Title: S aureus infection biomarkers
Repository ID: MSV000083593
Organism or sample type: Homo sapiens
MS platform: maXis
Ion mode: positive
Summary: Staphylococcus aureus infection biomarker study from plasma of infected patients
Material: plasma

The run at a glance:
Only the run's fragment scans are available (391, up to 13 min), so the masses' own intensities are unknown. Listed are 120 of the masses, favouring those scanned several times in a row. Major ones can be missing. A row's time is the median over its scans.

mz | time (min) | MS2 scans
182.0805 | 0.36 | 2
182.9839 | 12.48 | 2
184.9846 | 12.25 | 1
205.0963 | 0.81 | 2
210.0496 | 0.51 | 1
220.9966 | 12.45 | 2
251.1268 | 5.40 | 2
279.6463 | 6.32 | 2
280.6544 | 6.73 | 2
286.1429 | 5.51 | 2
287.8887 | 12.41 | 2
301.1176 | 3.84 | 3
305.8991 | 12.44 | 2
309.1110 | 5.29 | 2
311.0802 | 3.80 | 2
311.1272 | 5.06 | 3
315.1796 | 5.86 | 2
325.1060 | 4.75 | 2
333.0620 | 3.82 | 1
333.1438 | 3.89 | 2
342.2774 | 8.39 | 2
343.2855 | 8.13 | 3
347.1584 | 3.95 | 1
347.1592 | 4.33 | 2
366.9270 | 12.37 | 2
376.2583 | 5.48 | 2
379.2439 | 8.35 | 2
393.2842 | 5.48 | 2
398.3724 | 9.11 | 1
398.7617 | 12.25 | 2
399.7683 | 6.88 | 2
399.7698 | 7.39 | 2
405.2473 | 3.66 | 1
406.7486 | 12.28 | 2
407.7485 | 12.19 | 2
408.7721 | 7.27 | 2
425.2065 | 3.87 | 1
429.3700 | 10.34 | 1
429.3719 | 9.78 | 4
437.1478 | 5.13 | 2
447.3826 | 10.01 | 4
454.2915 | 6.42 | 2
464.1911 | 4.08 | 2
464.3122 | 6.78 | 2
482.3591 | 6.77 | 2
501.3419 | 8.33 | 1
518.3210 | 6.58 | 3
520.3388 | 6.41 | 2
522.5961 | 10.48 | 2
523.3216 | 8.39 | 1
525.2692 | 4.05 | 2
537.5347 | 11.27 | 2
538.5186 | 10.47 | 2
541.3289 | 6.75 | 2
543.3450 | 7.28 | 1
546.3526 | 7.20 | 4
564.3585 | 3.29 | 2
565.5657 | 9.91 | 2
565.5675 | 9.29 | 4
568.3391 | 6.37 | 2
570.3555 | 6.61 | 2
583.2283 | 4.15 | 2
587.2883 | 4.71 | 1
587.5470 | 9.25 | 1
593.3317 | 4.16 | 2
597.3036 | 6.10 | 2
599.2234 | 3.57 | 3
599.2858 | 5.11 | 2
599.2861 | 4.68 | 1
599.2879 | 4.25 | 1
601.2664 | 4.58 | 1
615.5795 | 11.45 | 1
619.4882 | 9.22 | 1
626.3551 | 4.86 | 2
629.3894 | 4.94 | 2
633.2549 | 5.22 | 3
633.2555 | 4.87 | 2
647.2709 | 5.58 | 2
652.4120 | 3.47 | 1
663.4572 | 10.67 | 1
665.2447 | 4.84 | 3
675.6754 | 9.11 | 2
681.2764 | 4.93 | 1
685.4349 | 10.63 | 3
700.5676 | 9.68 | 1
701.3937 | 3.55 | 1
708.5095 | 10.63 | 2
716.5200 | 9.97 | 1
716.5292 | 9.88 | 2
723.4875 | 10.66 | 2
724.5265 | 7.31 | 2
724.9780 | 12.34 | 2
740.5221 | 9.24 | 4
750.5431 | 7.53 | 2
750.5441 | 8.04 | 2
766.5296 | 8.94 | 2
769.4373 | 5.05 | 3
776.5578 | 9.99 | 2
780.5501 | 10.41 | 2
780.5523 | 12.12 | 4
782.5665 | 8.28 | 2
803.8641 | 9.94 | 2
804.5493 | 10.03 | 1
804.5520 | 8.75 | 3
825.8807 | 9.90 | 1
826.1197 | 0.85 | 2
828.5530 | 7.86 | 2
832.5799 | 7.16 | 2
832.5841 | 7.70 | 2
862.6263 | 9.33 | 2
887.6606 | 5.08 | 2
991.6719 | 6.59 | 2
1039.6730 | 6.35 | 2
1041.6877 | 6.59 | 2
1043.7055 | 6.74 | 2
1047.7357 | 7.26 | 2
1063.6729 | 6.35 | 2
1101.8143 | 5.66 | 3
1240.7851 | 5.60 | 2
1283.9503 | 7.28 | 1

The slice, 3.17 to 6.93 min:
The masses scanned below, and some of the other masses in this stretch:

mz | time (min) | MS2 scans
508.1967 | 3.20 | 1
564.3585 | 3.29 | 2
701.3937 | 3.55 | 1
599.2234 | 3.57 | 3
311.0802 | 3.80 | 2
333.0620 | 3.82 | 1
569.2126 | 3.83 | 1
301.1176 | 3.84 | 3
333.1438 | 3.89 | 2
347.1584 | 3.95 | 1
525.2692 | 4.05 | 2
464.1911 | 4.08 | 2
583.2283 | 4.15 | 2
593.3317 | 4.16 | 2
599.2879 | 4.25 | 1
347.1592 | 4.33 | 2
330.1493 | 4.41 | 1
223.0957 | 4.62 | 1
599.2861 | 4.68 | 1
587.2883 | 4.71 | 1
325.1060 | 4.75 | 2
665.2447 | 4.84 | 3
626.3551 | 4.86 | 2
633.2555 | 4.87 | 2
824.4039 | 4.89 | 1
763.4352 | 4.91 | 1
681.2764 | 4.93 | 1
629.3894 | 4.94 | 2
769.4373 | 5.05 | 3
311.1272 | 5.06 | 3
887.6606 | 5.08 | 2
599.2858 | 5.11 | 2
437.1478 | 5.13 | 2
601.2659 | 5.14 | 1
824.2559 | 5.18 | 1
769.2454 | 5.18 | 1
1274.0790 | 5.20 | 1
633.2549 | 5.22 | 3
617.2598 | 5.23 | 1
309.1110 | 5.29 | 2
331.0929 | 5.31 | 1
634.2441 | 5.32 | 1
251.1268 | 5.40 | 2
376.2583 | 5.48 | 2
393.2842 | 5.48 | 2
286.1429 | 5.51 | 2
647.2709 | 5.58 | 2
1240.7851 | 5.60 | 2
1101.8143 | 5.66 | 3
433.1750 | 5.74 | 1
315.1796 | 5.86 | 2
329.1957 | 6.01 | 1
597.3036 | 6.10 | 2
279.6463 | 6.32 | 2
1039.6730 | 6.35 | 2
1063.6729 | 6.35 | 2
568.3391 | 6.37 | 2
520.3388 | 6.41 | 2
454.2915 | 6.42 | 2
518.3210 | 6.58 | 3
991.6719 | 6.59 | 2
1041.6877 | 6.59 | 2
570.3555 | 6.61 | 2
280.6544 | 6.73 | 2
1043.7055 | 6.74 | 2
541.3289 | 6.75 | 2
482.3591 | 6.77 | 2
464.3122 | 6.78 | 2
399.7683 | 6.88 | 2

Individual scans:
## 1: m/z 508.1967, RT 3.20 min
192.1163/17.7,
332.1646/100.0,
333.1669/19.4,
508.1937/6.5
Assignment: Ion C25H31FNO9+, likely [M+H]+ of C25H30FNO9; structure open. Estimated probability 0.89.
Assigned peaks:
  192.1163 C12H15FN+
  332.1646 C19H23FNO3+
  508.1937 precursor
Structure candidates for C25H30FNO9 [M+H]+, most likely first:
  COc1cc(OCC2CNCCC2c2ccc(F)cc2)ccc1OC1OC(C(=O)O)C(O)C(O)C1O: 15%
  COc1cc(OC2OC(C(=O)O)C(O)C(O)C2O)ccc1OCC1CNCCC1c1ccc(F)cc1 (in silico): 5%
  COc1ccc(OCC2CNCCC2c2ccc(F)cc2)cc1OC1OC(C(=O)O)C(O)C(O)C1O (in silico): 3%
  other: 77%

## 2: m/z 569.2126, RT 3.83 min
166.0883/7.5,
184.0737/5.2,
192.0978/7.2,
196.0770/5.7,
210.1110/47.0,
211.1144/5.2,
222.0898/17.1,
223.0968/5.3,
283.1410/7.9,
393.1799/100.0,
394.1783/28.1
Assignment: Tentatively O=C(O)C1OC(Oc2ccccc2OCCNCC(O)COc2cccc3[nH]c4ccccc4c23)C(O)C(O)C1O or a related isomer (C29H32N2O10, [M+H]+). Estimated probability 0.50. Likely class: Organooxygen compounds.
Assigned peaks:
  210.1110 C11H16NO3+
  222.0898 C15H12NO+
  283.1410 C17H19N2O2+
  393.1799 C23H25N2O4+
  394.1783 C27H24NO2+
Structure candidates for C29H32N2O10 [M+H]+, most likely first:
  O=C(O)C1OC(Oc2ccccc2OCCNCC(O)COc2cccc3[nH]c4ccccc4c23)C(O)C(O)C1O: 31%
  O=C(O)C1OC(OC(CNCCOc2ccccc2O)COc2cccc3[nH]c4ccccc4c23)C(O)C(O)C1O (in silico): 4%
  O=C(O)C1OC(n2c3ccccc3c3c(OCC(O)CNCCOc4ccccc4O)cccc32)C(O)C(O)C1O (in silico): 3%
  other: 62%

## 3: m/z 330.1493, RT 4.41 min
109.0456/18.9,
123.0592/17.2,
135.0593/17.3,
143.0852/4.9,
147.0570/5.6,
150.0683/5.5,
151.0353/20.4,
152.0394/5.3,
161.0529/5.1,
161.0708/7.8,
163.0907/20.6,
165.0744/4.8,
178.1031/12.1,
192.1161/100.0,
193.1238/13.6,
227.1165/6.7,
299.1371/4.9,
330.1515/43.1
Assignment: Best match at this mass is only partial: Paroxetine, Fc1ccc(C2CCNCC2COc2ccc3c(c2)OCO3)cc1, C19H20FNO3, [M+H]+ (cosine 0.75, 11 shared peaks). No formula scored well.

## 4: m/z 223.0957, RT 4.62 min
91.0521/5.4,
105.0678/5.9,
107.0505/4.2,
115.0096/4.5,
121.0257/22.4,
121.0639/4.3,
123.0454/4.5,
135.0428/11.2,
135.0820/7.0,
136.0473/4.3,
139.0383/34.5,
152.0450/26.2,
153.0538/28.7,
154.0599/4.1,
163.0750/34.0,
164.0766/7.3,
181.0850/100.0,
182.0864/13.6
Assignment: Ion formula C12H15O4+; adduct and structure open. Estimated probability 1.00.
Assigned peaks:
  121.0639 C8H9O+
  135.0428 C8H7O2+ (loss of C4H8O2)
  139.0383 C7H7O3+ (loss of C5H8O)
  152.0450 C8H8O3+•
  153.0538 C8H9O3+ (loss of C4H6O)
  163.0750 C10H11O2+ (loss of C2H4O2)
  181.0850 C10H13O3+ (loss of C2H2O)

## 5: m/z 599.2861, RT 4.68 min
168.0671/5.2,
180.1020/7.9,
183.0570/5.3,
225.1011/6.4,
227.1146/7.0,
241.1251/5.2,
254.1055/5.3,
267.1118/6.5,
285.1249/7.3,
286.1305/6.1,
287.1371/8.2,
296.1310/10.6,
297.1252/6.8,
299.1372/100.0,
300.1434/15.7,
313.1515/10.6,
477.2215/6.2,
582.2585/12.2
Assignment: Best ion formula, uncertain: C34H39N4O6+. Estimated probability 0.80.
Assigned peaks:
  225.1011 C14H13N2O+
  267.1118 C16H15N2O2+
  285.1249 C21H17O+
  286.1305 C19H16N3+
  287.1371 C16H19N2O3+
  297.1252 C22H17O+
  299.1372 C17H19N2O3+
  313.1515 C18H21N2O3+
  477.2215 C29H33O6+
  582.2585 C34H36N3O6+ (loss of NH3)

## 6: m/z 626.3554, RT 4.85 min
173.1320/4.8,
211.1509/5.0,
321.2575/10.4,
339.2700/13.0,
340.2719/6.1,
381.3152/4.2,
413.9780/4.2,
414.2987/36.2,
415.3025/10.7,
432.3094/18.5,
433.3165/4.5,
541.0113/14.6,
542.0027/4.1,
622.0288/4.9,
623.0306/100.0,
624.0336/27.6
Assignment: Ion C32H52NO11+, likely [M+H]+ of C32H51NO11; structure open. Some main peaks are unassigned, so the spectrum may be mixed.

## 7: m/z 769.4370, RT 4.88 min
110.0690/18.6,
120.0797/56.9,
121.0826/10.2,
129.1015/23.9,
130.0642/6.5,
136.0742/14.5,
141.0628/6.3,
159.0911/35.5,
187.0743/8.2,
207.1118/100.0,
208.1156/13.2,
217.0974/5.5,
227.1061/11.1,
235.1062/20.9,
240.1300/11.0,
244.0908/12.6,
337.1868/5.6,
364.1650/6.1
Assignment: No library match. No formula scored well. Low-mass fragments fit 130.0642 C9H8N+, 129.1015 C6H13N2O+, 120.0797 C8H10N+.

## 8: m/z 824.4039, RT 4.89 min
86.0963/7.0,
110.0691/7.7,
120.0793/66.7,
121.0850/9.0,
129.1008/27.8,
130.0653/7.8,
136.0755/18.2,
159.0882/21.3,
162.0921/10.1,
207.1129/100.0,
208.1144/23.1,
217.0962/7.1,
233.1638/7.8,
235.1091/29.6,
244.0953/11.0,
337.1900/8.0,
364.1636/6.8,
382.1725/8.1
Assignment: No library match. No formula scored well. Low-mass fragments fit 136.0755 C8H10NO+, 120.0793 C8H10N+, 86.0963 C5H12N+.

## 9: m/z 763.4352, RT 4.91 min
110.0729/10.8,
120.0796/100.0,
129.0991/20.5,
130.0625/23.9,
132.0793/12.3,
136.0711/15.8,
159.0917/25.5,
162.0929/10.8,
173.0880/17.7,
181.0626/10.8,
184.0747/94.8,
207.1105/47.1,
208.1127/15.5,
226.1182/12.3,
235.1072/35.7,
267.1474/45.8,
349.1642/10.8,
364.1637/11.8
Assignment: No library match. No formula scored well. Low-mass fragments fit 132.0793 C9H10N+, 120.0796 C8H10N+.

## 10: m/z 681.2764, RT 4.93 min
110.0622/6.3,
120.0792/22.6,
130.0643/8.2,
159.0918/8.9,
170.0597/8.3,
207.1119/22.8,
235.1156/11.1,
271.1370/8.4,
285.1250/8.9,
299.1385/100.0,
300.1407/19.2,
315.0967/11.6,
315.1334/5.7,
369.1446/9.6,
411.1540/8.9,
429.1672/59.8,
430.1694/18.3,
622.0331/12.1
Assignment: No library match. No formula scored well. Low-mass fragments fit 130.0643 C9H8N+, 120.0792 C8H10N+.

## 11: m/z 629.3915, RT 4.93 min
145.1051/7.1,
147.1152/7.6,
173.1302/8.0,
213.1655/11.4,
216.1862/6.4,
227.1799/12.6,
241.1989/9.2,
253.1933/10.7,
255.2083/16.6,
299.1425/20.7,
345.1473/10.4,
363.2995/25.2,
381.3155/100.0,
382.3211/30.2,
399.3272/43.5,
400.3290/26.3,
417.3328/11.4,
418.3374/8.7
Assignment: Ion C33H57O11+, likely [M+H]+ of C33H56O11; structure open.

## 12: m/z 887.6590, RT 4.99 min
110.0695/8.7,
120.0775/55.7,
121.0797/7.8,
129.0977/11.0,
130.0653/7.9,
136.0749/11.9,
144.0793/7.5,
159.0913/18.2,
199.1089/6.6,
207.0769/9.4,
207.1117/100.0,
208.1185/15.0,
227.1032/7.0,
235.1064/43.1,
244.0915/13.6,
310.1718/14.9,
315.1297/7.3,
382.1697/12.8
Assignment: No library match. No formula scored well. Low-mass fragments fit 144.0793 C10H10N+, 136.0749 C8H10NO+.

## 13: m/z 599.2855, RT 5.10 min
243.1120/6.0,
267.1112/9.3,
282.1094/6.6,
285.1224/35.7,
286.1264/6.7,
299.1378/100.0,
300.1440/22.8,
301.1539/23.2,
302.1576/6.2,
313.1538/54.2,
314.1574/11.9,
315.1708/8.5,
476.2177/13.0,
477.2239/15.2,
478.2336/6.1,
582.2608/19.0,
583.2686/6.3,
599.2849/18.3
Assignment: Tentatively C=CC1=C(C)C(=Cc2[nH]c(Cc3[nH]c(C=C4NC(=O)C(C)=C4C=C)c(C)c3CCC(=O)O)c(CCC(=O)OC)c2C)NC1=O or a related isomer (C34H38N4O6, [M+H]+). Estimated probability 0.51.
Assigned peaks:
  243.1120 C14H15N2O2+
  267.1112 C16H15N2O2+
  282.1094 C17H16NO3+
  285.1224 C16H17N2O3+
  299.1378 C17H19N2O3+
  301.1539 C17H21N2O3+
  313.1538 C18H21N2O3+
  476.2177 C32H30NO3+
  478.2336 C32H32NO3+
  599.2849 precursor
Structure candidates for C34H38N4O6 [M+H]+, most likely first:
  C=CC1=C(C)C(=Cc2[nH]c(Cc3[nH]c(C=C4NC(=O)C(C)=C4C=C)c(C)c3CCC(=O)O)c(CCC(=O)OC)c2C)NC1=O: 10%
  C=CC1=C(C)C(=O)NC1=Cc1[nH]c(Cc2[nH]c(C=C3NC(=O)C(C)=C3C=C)c(C)c2CCC(=O)OC)c(CCC(=O)O)c1C: 4%
  other: 86%

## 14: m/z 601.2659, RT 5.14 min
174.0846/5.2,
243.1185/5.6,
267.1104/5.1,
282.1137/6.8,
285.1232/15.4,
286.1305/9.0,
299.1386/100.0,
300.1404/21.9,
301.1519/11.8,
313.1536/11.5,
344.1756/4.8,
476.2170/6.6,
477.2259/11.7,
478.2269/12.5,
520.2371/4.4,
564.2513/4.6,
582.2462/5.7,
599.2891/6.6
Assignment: Ion C33H37N4O7+, likely [M+H]+ of C33H36N4O7; structure open. A better scan would help confirm this. Estimated probability 0.88.
Assigned peaks:
  267.1104 C16H15N2O2+
  285.1232 C19H15N3+•
  286.1305 C19H16N3+
  299.1386 C17H19N2O3+
  301.1519 C17H21N2O3+
  313.1536 C18H21N2O3+
Structure candidates for C33H36N4O7 [M+H]+, most likely first:
  C=CC1=C(C)C(=Cc2[nH]c(Cc3[nH]c(C=C4NC(=O)C(C)=C4C=C)c(C)c3CCC(=O)O)c(CCC(=O)O)c2C)[NH+]([O-])C1=O: 4%
  C=CC1=C(C)C(=Cc2[nH]c(Cc3[nH]c(C4OC45NC(=O)C(C)=C5C=C)c(C)c3CCC(=O)O)c(CCC(=O)O)c2C)NC1=O: 3%
  C=CC1=C(C)C(=Cc2[nH]c(Cc3[nH]c(C=C4NC(=O)C(C)=C4C4CO4)c(C)c3CCC(=O)O)c(CCC(=O)O)c2C)NC1=O (in silico): 3%
  other: 90%

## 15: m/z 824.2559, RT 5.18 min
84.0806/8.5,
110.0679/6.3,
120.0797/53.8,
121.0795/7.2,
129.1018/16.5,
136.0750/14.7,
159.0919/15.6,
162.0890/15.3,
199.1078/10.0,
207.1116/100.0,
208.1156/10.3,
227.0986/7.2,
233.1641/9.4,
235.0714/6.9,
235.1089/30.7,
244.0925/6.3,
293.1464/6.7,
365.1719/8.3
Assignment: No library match. No formula scored well. Low-mass fragments fit 136.0750 C8H10NO+, 129.1018 C6H13N2O+, 120.0797 C8H10N+, 84.0806 C5H10N+.

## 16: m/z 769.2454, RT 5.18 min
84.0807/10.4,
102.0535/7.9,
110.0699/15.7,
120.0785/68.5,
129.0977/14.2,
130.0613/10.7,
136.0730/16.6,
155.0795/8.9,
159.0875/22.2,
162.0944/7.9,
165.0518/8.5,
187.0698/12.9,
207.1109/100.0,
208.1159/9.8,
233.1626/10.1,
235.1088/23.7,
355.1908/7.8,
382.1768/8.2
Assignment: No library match. No formula scored well. Low-mass fragments fit 110.0699 C5H8N3+, 102.0535 C4H8NO2+, 84.0807 C5H10N+.

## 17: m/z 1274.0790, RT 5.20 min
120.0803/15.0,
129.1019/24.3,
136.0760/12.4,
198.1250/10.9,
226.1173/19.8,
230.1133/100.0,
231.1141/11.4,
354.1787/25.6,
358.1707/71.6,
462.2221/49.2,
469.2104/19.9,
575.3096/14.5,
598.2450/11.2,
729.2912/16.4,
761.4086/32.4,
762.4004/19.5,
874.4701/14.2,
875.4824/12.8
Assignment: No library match. No formula scored well. Low-mass fragments fit 129.1019 C6H13N2O+, 120.0803 C8H10N+.

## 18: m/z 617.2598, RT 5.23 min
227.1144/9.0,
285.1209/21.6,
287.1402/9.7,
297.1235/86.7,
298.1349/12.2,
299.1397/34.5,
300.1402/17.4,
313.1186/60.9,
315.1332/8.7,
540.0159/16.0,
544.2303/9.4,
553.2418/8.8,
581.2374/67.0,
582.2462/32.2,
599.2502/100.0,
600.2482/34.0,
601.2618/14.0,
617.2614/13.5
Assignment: Best ion formula, uncertain: C33H37N4O8+. A better scan would help confirm this. Estimated probability 0.75.
Assigned peaks:
  285.1209 C16H17N2O3+
  287.1402 C21H19O+
  297.1235 C20H15N3+•
  300.1402 C12H20N4O5+•
  315.1332 C17H19N2O4+
  544.2303 C32H34NO7+ (loss of CH3N3O)
  553.2418 C32H33N4O5+ (loss of CH2O2 + H2O)
  581.2374 C33H33N4O6+ (loss of 2 H2O)
  582.2462 C33H34N4O6+•
  617.2614 precursor

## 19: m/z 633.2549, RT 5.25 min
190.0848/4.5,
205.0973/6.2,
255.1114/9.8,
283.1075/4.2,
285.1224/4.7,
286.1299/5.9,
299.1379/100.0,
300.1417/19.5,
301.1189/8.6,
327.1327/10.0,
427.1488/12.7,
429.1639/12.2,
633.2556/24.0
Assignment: Best ion formula, uncertain: C33H37N4O9+. Estimated probability 0.66.
Assigned peaks:
  190.0848 C11H12NO2+
  255.1114 C15H15N2O2+
  285.1224 C16H17N2O3+
  299.1379 C17H19N2O3+
  327.1327 C18H19N2O4+
  429.1639 C22H25N2O7+
  633.2556 precursor

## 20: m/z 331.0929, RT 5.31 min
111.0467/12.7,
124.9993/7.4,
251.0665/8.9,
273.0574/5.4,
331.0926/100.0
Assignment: Best ion formula, uncertain: C19H16NaO4+.

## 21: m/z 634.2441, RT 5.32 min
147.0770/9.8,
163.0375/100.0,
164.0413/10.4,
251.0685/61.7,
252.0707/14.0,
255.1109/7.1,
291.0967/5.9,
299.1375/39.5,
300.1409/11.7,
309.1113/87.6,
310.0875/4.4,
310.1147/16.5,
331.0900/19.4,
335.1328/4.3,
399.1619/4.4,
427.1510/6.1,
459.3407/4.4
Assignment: Ion C38H36NO8+, likely [2M+NH4]+ of C19H16O4; structure open. Another ion of the same compound would help confirm this. Estimated probability 0.85.
Assigned peaks:
  163.0375 C9H7O3+
  251.0685 C16H11O3+
  309.1113 C19H17O4+
  427.1510 C27H23O5+

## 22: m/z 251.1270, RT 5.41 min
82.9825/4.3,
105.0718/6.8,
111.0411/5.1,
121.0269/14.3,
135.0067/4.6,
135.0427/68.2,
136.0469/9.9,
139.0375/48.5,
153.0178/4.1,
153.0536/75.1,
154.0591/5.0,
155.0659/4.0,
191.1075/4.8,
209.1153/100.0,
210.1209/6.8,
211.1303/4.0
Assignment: Ion C14H19O4+, likely [M+H]+ of C14H18O4; structure open. Estimated probability 0.78.
Assigned peaks:
  121.0269 C7H5O2+
  135.0427 C8H7O2+
  139.0375 C7H7O3+
  153.0178 C7H5O4+ (loss of C7H14)
  153.0536 C8H9O3+ (loss of C6H10O)
  209.1153 C12H17O3+ (loss of C2H2O)

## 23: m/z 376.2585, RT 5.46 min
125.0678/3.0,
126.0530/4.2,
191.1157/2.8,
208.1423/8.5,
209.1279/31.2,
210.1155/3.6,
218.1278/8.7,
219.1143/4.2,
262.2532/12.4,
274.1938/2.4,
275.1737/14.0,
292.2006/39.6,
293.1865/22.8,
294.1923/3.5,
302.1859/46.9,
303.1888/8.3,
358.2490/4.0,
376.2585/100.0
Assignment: Tentatively CC(C)(C)C(=O)Nc1cc(NC(=O)C(C)(C)C)cc(NC(=O)C(C)(C)C)c1 (C21H33N3O3, [M+H]+). Estimated probability 0.70.
Assigned peaks:
  191.1157 C11H15N2O+
  208.1423 C11H18N3O+
  209.1279 C11H17N2O2+
  218.1278 C12H16N3O+
  275.1737 C16H23N2O2+
  292.2006 C16H26N3O2+ (loss of C5H8O)
  376.2585 precursor
Structure candidates for C21H33N3O3 [M+H]+, most likely first:
  CC(C)(C)C(=O)Nc1cc(NC(=O)C(C)(C)C)cc(NC(=O)C(C)(C)C)c1: 70%
  other: 30%

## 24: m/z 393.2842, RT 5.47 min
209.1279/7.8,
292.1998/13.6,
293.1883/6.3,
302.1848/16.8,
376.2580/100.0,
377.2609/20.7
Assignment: Appears at about the same time as scan 23, and together they fit one molecule, C21H33N3O3, as [M+H]+ there and [M+NH4]+ here. Tentatively CC(C)(C)C(=O)Nc1cc(NC(=O)C(C)(C)C)cc(NC(=O)C(C)(C)C)c1 (C21H33N3O3, [M+NH4]+). Estimated probability 0.67.
Assigned peaks:
  209.1279 C11H17N2O2+
  292.1998 C16H26N3O2+
  302.1848 C19H26O3+•
  376.2580 C21H34N3O3+ (loss of NH3)
Structure candidates for C21H33N3O3 [M+NH4]+, most likely first:
  CC(C)(C)C(=O)Nc1cc(NC(=O)C(C)(C)C)cc(NC(=O)C(C)(C)C)c1: 67%
  N-[3,5-bis(2-methylbutanoylamino)phenyl]-2-methylbutanamide, CCC(C)C(=O)Nc1cc(NC(=O)C(C)CC)cc(NC(=O)C(C)CC)c1: 5%
  other: 28%

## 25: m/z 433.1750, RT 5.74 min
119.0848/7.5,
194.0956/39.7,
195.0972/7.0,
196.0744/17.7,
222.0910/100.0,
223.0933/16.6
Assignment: Best ion formula, uncertain: C25H25N2O5+. Estimated probability 0.71.
Assigned peaks:
  119.0848 C9H11+
  194.0956 C14H12N+
  196.0744 C13H10NO+
  222.0910 C15H12NO+

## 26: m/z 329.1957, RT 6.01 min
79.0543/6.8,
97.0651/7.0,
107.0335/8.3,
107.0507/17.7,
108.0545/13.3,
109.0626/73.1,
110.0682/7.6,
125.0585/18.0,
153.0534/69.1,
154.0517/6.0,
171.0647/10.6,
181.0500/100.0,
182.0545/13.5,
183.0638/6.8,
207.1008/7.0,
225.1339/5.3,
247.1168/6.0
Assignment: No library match. No formula scored well. Low-mass fragments fit 108.0545 C5H6N3+, 79.0543 C6H7+.

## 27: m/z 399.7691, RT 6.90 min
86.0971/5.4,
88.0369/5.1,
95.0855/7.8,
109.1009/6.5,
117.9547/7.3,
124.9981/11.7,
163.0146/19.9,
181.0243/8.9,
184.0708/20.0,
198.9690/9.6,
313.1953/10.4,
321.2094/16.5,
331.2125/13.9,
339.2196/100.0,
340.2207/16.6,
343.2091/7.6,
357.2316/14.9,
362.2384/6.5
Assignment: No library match. No formula scored well. Low-mass fragments fit 109.1009 C8H13+, 95.0855 C7H11+.

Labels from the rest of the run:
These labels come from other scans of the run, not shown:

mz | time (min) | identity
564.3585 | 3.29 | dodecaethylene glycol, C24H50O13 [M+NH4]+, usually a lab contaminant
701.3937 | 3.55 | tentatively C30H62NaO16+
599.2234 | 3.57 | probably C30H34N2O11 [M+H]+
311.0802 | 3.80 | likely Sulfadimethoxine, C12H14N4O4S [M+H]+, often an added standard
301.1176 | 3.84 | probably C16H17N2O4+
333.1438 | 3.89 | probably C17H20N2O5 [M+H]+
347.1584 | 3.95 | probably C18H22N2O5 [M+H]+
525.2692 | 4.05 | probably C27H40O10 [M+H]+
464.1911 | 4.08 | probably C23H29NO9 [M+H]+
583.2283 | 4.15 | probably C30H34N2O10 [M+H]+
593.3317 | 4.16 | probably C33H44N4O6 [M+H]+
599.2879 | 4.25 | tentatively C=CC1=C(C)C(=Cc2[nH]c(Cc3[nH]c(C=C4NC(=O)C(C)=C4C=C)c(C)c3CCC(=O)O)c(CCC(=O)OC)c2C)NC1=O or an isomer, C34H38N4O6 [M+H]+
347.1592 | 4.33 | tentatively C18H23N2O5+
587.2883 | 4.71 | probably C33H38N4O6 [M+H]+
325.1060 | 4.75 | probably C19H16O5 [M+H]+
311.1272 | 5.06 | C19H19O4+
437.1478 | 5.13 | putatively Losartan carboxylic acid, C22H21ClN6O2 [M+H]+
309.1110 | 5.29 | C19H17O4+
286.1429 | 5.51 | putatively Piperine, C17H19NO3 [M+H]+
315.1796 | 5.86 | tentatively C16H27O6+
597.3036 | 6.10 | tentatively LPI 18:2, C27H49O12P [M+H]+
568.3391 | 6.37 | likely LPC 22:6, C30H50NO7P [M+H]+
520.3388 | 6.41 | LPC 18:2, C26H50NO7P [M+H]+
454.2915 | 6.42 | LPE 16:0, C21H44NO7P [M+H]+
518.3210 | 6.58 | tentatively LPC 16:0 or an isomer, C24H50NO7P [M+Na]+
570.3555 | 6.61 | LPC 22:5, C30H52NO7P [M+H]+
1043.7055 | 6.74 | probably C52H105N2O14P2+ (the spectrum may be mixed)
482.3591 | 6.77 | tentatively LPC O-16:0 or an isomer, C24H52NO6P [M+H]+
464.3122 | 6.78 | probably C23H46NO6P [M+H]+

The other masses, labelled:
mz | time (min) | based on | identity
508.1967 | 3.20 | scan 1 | probably C25H30FNO9 [M+H]+
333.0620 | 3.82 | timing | probably [M+Na]+ of the molecule that gives 311.0802 (likely Sulfadimethoxine), often an added standard
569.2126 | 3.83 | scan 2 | tentatively O=C(O)C1OC(Oc2ccccc2OCCNCC(O)COc2cccc3[nH]c4ccccc4c23)C(O)C(O)C1O or an isomer, C29H32N2O10 [M+H]+
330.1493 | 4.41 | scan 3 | unlabelled
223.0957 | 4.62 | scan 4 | C12H15O4+
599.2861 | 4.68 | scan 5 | tentatively C34H39N4O6+
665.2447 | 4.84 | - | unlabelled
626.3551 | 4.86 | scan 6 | probably C32H51NO11 [M+H]+ (the spectrum may be mixed)
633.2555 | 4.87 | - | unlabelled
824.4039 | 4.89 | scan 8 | unlabelled
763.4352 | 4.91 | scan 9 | unlabelled
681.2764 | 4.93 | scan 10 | unlabelled
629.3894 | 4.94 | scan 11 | probably C33H56O11 [M+H]+
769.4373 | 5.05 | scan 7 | unlabelled
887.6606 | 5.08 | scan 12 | unlabelled
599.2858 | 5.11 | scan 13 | tentatively C=CC1=C(C)C(=Cc2[nH]c(Cc3[nH]c(C=C4NC(=O)C(C)=C4C=C)c(C)c3CCC(=O)O)c(CCC(=O)OC)c2C)NC1=O or an isomer, C34H38N4O6 [M+H]+
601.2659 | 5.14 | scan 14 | probably C33H36N4O7 [M+H]+
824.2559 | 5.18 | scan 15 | unlabelled
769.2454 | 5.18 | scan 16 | unlabelled
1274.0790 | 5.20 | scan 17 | unlabelled
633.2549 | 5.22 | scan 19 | tentatively C33H37N4O9+
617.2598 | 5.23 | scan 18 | tentatively C33H37N4O8+
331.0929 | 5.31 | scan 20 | tentatively C19H16NaO4+
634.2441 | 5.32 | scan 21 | probably C19H16O4 [2M+NH4]+
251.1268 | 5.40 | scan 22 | probably C14H18O4 [M+H]+
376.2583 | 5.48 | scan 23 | tentatively CC(C)(C)C(=O)Nc1cc(NC(=O)C(C)(C)C)cc(NC(=O)C(C)(C)C)c1, C21H33N3O3 [M+H]+, usually a lab contaminant
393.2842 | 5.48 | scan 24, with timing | probably [M+NH4]+ of the molecule that gives 376.2583 (C21H33N3O3), usually a lab contaminant
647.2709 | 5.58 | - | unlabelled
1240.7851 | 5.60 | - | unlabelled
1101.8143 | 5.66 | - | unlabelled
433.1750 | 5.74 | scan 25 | tentatively C25H25N2O5+
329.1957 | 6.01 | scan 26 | unlabelled
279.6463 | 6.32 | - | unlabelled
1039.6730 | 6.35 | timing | probably [2M+H]+ of the molecule that gives 520.3388 (LPC 18:2)
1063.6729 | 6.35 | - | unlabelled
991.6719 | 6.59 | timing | probably [2M+H]+ of the molecule that gives 518.3210 (tentatively LPC 16:0 or an isomer)
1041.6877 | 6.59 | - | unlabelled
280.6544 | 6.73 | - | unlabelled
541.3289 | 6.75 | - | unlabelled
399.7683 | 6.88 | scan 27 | unlabelled

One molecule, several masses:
- At 3.80 min, 2 masses probably come from one molecule, likely Sulfadimethoxine (C12H14N4O4S), often an added standard: 311.0802 [M+H]+ and 333.0620 [M+Na]+.
- At 5.48 min, 2 masses probably come from one molecule, tentatively CC(C)(C)C(=O)Nc1cc(NC(=O)C(C)(C)C)cc(NC(=O)C(C)(C)C)c1 (C21H33N3O3), usually a lab contaminant: 376.2583 [M+H]+ and 393.2842 [M+NH4]+.
- At 6.41 min, 2 masses probably come from one molecule, LPC 18:2 (C26H50NO7P): 520.3388 [M+H]+ and 1039.6730 [2M+H]+.
- At 6.58 min, 2 masses probably come from one molecule, tentatively LPC 16:0 or an isomer (C24H50NO7P): 518.3210 [M+Na]+ and 991.6719 [2M+H]+.